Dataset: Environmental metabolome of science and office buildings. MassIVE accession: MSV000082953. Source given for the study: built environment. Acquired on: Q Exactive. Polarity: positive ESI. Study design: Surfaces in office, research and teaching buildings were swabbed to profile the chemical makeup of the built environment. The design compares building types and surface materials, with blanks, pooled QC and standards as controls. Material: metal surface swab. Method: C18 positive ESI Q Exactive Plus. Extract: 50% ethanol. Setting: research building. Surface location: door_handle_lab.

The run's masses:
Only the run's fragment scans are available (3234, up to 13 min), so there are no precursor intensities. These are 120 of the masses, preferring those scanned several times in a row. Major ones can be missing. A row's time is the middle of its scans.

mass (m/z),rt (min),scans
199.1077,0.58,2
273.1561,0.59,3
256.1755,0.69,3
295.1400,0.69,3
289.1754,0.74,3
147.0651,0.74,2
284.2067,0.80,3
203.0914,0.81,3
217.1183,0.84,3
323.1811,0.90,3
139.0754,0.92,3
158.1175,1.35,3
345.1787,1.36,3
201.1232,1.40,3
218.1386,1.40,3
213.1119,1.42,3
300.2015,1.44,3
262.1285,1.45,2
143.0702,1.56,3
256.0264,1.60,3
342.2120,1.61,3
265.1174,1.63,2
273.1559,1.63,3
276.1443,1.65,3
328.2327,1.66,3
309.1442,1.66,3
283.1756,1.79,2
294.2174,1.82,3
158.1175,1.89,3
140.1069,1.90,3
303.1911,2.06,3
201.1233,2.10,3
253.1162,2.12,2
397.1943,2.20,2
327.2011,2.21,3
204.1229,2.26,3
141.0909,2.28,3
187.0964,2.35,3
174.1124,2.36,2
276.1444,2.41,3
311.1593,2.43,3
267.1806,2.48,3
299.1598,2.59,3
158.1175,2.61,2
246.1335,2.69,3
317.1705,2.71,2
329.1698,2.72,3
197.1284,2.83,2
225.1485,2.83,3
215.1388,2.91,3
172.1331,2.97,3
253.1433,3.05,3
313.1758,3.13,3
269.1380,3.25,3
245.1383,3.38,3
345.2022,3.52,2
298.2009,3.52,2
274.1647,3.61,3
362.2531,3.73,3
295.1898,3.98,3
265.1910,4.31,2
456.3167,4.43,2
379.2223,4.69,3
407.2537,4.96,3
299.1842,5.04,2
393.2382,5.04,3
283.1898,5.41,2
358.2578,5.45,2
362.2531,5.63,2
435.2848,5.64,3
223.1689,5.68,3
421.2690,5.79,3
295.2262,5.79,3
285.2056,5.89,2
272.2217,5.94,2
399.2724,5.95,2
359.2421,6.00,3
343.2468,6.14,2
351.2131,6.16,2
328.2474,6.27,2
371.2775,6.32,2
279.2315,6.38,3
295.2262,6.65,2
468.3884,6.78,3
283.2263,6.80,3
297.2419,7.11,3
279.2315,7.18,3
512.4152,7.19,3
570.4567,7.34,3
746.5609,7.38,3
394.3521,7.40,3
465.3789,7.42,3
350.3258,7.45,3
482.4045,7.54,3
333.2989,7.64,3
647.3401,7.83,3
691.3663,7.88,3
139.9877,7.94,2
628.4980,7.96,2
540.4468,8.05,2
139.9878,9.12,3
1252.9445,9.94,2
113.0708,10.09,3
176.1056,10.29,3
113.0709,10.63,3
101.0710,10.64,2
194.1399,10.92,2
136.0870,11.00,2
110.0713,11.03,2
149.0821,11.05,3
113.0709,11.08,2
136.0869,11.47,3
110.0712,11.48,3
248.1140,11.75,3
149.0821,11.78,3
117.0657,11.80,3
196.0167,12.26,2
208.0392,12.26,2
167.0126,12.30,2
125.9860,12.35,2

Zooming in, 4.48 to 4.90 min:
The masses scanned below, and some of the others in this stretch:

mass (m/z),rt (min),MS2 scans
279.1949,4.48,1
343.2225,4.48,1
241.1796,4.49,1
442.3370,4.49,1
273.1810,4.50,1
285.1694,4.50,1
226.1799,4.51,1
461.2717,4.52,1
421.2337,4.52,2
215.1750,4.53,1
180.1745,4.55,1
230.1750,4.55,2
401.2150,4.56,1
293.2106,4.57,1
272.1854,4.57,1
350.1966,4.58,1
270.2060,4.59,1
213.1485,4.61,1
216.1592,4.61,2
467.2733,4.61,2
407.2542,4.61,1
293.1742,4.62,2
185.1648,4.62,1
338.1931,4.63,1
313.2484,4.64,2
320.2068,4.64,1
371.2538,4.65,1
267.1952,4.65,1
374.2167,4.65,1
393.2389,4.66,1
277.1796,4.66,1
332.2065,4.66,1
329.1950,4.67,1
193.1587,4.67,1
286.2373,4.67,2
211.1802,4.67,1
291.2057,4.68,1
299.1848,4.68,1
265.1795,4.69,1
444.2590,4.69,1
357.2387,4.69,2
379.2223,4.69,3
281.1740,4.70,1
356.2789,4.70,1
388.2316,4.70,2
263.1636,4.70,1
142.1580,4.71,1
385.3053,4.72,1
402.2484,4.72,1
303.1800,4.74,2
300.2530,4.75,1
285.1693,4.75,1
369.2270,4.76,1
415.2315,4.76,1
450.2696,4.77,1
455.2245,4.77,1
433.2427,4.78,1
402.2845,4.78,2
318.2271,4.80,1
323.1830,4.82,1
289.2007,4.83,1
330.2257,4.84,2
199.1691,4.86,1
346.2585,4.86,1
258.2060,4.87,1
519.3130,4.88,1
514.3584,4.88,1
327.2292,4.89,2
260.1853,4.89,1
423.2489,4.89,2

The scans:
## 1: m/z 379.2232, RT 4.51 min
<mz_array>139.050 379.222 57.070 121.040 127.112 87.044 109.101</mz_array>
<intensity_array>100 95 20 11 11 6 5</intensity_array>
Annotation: Tentative composition C20H31N2O5+. This scan alone may not settle the call. Estimated probability 0.86.

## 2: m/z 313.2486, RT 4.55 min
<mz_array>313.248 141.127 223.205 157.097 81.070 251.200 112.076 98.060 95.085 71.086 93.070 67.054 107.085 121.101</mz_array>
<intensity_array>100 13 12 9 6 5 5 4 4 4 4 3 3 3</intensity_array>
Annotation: Candidate ion formulas, none certain: C17H33N2O3+ 0.69. The first would be C17H32N2O3 as [M+H]+. If C17H33N2O3+: peaks explained: 223.205 C15H27O+, 157.097 C7H13N2O2+, 141.127 C9H17O+, 81.070 C6H9+. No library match.

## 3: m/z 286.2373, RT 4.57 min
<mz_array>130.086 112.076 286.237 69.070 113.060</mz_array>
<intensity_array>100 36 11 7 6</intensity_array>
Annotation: Assigned product ions: 130.086 C6H12NO2+, 113.060 C6H9O2+, 112.076 C6H10NO+, 69.070 C5H9+. Composition C16H32NO3+; not identified further. Estimated probability 0.98.

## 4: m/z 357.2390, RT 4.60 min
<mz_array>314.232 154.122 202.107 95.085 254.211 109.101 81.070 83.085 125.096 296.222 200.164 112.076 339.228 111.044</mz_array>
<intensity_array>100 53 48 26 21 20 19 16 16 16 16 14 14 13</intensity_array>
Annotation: Precursor loses H2O to 339.228, HNCO to 314.232. Tentative composition C18H33N2O5+. This scan alone may not settle the call. Estimated probability 0.76.

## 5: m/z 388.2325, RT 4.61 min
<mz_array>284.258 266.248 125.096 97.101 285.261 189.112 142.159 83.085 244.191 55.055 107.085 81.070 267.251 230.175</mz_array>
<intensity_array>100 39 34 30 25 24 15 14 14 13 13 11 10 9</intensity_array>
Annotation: Fragment formulas: 266.248 C17H32NO+, 125.096 C8H13O+. Tentative composition C19H34NO7+. Estimated probability 0.83.

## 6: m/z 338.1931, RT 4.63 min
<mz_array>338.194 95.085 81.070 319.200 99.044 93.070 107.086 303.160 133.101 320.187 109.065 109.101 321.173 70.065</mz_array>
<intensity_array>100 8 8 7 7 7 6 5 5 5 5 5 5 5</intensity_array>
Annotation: Composition C16H29NNaO5+; not identified further. Another ion of the same compound would help confirm this. Estimated probability 0.95.

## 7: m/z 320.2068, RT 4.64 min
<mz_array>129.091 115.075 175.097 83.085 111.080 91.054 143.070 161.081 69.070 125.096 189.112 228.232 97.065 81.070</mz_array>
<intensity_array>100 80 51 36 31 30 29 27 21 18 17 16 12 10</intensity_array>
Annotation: Composition C15H30NO6+; not identified further. Estimated probability 0.98.

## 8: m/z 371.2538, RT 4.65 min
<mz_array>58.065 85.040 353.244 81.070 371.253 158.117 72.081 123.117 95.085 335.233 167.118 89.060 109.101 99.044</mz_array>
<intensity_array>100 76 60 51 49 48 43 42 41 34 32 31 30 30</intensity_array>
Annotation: Tentative composition C19H35N2O5+. Estimated probability 0.84.

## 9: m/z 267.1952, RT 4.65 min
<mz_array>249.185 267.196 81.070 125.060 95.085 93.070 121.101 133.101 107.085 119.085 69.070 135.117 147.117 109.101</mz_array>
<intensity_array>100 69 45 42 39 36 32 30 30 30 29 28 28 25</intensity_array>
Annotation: C16H27O3+; most likely C16H26O3 as [M+H]+. No structure assigned. Estimated probability 0.78.
Structure candidates for C16H26O3 [M+H]+, most likely first:
  9-(5-propylfuran-2-yl)nonanoic acid, CCCc1ccc(CCCCCCCCC(=O)O)o1 0.24
  5-Butyl-2-furanoctanoic acid, CCCCc1ccc(CCCCCCCC(=O)O)o1 0.13
  other 0.63

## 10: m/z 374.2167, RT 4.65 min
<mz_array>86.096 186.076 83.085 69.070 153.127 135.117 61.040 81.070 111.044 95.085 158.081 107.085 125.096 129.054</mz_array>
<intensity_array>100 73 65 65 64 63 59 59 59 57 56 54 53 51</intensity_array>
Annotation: Tentative composition C18H32NO7+. Estimated probability 0.81.

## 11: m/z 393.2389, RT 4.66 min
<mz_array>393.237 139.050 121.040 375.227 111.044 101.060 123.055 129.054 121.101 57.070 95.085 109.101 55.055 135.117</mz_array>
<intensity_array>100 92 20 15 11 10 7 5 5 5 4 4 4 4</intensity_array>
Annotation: Precursor loses H2O to 375.227. Low-mass fragments fit 139.050 C6H7N2O2+, 129.054 C6H9O3+, 123.055 C6H7N2O+, 111.044 C6H7O2+, 101.060 C5H9O2+. Candidate ion formulas, none certain: C21H33N2O5+ 0.82. The first would be C21H32N2O5 as [M+H]+. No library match.

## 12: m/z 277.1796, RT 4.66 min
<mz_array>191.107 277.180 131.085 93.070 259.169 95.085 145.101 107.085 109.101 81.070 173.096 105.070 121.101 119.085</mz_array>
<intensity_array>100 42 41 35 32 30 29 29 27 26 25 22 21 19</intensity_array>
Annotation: Composition C17H25O3+; not identified further. Estimated probability 0.99.

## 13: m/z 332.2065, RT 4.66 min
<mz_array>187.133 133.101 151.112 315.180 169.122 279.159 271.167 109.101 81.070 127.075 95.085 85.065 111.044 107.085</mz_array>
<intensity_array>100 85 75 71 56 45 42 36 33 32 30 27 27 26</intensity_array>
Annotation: Composition C16H30NO6+; not identified further. Estimated probability 1.00.

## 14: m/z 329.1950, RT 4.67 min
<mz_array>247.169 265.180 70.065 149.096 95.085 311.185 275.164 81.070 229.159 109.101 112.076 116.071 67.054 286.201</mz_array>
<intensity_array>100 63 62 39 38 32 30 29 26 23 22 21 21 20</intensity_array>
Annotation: Precursor loses H2O to 311.185, 3 H2O to 275.164, CH2O2 + H2O to 265.180. Low-mass fragments fit 149.096 C10H13O+, 109.101 C8H13+, 95.085 C7H11+, 81.070 C6H9+, 70.065 C4H8N+. Possible markers: 70.065 (proline immonium). No formula scored well. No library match.

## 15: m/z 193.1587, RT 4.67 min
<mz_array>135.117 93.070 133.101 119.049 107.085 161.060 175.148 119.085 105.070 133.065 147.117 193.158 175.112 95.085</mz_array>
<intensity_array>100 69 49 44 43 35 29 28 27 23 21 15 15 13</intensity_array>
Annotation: Peaks explained: 135.117 C10H15+, 133.101 C10H13+, 93.070 C7H9+. Composition C13H21O+; not identified further. Estimated probability 1.00.

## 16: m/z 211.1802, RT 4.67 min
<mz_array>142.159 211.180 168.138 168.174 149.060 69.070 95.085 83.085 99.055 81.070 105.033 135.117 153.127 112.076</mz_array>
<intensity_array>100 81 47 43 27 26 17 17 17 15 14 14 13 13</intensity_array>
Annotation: Precursor loses HNCO to 168.174. Tentative composition C12H23N2O+. This spectrum alone may not be enough to confirm it. Estimated probability 0.76.

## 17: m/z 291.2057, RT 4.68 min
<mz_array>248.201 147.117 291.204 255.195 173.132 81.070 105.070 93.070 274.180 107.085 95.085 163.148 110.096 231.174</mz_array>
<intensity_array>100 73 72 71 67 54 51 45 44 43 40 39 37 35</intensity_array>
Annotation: Precursor loses NH3 to 274.180, HNCO to 248.201. Low-mass fragments fit 173.132 C13H17+, 147.117 C11H15+, 105.070 C8H9+, 93.070 C7H9+, 81.070 C6H9+. No formula scored well. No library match.

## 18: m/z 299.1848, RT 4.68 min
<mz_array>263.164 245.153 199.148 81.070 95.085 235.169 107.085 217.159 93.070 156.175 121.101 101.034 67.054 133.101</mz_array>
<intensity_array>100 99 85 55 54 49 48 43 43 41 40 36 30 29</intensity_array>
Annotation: Composition C16H27O5+; not identified further. Estimated probability 1.00.

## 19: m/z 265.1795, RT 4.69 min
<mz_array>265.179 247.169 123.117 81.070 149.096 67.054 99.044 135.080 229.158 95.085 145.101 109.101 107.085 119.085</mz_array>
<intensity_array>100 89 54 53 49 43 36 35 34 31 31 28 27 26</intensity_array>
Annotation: Assigned product ions: 247.169 C16H23O2+, 149.096 C10H13O+, 123.117 C9H15+, 99.044 C5H7O2+, 81.070 C6H9+, 67.054 C5H7+. Composition C16H25O3+; not identified further. Estimated probability 1.00.

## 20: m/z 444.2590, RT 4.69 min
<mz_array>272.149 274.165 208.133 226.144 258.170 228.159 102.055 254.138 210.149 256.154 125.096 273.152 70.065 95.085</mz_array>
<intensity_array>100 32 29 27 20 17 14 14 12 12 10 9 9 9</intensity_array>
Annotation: Fragment formulas: 274.165 C13H24NO5+, 272.149 C13H22NO5+, 258.170 C13H24NO4+, 228.159 C12H22NO3+, 226.144 C12H20NO3+, 208.133 C12H18NO2+. Tentative composition C22H38NO8+. Estimated probability 0.83.

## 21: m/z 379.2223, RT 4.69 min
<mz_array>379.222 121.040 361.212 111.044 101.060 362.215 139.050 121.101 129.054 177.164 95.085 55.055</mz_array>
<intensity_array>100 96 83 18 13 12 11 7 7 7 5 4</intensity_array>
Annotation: Composition C20H31N2O5+; not identified further. Estimated probability 0.94.

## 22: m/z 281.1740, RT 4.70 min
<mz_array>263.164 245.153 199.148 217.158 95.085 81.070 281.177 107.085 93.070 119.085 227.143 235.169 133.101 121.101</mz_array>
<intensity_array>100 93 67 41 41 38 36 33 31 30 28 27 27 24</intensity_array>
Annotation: Composition C16H25O4+; not identified further. Estimated probability 1.00.

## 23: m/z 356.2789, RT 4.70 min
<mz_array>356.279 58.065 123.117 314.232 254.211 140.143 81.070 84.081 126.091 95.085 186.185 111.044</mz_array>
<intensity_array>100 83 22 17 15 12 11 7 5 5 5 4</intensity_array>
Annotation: Composition C20H38NO4+; not identified further. Estimated probability 1.00.

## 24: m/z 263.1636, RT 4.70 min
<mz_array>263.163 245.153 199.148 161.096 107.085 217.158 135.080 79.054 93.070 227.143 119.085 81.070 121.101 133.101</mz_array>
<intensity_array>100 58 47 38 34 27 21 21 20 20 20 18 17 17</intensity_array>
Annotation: Composition C16H23O3+; not identified further. Estimated probability 1.00.

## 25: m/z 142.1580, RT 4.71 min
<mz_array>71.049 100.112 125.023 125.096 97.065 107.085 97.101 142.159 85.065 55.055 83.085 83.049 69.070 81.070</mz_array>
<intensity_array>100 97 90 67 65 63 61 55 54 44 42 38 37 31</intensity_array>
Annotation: Precursor loses C3H6 to 100.112, C2H7N to 97.101, C3H9N to 83.085. Low-mass fragments fit 100.112 C6H14N+, 97.101 C7H13+, 83.085 C6H11+, 69.070 C5H9+, 55.055 C4H7+. No formula scored well. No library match.

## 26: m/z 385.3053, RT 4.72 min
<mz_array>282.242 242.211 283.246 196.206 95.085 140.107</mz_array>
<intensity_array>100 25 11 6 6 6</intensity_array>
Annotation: Assigned product ions: 282.242 C17H32NO2+, 242.211 C14H28NO2+. C21H41N2O4+; most likely C21H40N2O4 as [M+H]+. No structure assigned. Estimated probability 0.72.

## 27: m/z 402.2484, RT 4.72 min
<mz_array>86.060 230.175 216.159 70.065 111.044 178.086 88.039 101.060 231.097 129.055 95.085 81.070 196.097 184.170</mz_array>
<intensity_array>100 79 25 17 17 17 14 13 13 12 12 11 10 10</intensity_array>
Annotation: Assigned ions: 230.175 C12H24NO3+, 216.159 C11H22NO3+, 178.086 C10H12NO2+, 111.044 C6H7O2+, 86.060 C4H8NO+, 70.065 C4H8N+. Tentative composition C20H36NO7+. Estimated probability 0.83.

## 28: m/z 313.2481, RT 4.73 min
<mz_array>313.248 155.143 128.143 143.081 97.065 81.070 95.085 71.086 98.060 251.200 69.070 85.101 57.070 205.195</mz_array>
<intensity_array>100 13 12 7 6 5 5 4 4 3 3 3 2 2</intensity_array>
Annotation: Assigned ions: 155.143 C10H19O+, 143.081 C6H11N2O2+, 128.143 C8H18N+, 97.065 C6H9O+. Formula only (level 4): C17H32N2O3, [M+H]+.

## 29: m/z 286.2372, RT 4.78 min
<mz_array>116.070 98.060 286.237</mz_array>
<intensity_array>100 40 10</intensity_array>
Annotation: Composition C16H32NO3+; not identified further. Estimated probability 0.93.

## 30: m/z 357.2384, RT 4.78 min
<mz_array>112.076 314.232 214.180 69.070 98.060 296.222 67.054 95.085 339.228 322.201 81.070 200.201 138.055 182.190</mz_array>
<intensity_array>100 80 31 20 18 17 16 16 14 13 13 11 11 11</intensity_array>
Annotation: C18H33N2O5+; most likely C18H32N2O5 as [M+H]+. No structure assigned. Estimated probability 0.75.

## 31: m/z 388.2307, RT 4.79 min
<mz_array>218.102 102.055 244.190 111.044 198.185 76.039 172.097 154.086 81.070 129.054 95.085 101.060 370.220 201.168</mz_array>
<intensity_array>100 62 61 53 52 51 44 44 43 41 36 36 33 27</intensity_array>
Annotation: Precursor loses H2O to 370.220. Low-mass fragments fit 172.097 C8H14NO3+, 154.086 C8H12NO2+, 111.044 C6H7O2+, 102.055 C4H8NO2+, 76.039 C2H6NO2+. Candidate ion formulas, none certain: C17H35NNaO7+ 0.32. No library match.

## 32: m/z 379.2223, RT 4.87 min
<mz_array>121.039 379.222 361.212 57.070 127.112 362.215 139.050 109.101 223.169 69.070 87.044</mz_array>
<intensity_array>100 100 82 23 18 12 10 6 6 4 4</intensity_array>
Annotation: Composition C20H31N2O5+; not identified further. Estimated probability 0.94.

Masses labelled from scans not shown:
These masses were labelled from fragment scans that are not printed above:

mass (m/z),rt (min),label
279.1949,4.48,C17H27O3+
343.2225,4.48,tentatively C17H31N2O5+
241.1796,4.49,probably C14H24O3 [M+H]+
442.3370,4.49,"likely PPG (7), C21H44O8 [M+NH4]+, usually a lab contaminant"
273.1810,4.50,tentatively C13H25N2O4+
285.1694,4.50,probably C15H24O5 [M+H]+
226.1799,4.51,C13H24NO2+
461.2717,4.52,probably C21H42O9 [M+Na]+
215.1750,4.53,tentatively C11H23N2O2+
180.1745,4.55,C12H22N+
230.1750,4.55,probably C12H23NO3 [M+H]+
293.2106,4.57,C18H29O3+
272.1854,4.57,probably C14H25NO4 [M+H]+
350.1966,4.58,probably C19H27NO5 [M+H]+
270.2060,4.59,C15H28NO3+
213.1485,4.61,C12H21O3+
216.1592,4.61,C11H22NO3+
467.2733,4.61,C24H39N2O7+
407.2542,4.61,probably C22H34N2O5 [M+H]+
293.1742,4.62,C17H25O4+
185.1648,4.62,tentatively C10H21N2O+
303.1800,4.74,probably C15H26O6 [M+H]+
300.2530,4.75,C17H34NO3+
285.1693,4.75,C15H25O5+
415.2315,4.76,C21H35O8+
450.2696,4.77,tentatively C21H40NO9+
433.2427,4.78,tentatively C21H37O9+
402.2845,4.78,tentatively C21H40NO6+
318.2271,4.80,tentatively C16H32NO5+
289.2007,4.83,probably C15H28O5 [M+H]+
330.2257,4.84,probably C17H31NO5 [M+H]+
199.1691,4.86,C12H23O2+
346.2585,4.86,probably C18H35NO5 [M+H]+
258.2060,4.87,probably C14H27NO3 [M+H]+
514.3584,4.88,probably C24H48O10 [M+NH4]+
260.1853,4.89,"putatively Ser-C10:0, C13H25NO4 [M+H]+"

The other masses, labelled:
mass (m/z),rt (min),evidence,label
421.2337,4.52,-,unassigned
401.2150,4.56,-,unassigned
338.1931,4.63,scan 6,probably C16H29NNaO5+
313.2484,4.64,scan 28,probably C17H32N2O3 [M+H]+
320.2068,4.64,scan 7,C15H30NO6+
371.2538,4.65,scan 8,tentatively C19H35N2O5+
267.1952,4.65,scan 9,"probably C16H26O3 [M+H]+, in a PEG-type series, so probably a contaminant"
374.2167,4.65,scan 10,tentatively C18H32NO7+
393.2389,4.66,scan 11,unassigned
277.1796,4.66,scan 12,C17H25O3+
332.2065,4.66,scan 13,C16H30NO6+
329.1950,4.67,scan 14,unassigned
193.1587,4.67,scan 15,C13H21O+
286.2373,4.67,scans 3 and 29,C16H32NO3+
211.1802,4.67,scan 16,tentatively C12H23N2O+
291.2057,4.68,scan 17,unassigned
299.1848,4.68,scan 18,C16H27O5+
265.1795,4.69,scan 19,C16H25O3+
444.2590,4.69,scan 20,tentatively C22H38NO8+
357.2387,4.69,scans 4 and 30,probably C18H32N2O5 [M+H]+
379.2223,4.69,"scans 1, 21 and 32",tentatively C20H31N2O5+
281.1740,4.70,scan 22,C16H25O4+
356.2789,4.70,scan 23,C20H38NO4+
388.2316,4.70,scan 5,tentatively C19H34NO7+
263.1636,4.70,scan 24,C16H23O3+
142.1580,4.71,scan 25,unassigned
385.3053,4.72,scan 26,probably C21H40N2O4 [M+H]+
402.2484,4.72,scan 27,tentatively C20H36NO7+
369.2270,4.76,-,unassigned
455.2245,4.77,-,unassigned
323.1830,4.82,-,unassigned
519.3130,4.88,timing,probably [M+Na]+ of the molecule that gives 514.3584 (C24H48O10)
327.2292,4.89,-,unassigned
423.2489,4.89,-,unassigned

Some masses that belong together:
- At 4.88 min, 2 masses probably come from one molecule, C24H48O10: 514.3584 [M+NH4]+ and 519.3130 [M+Na]+.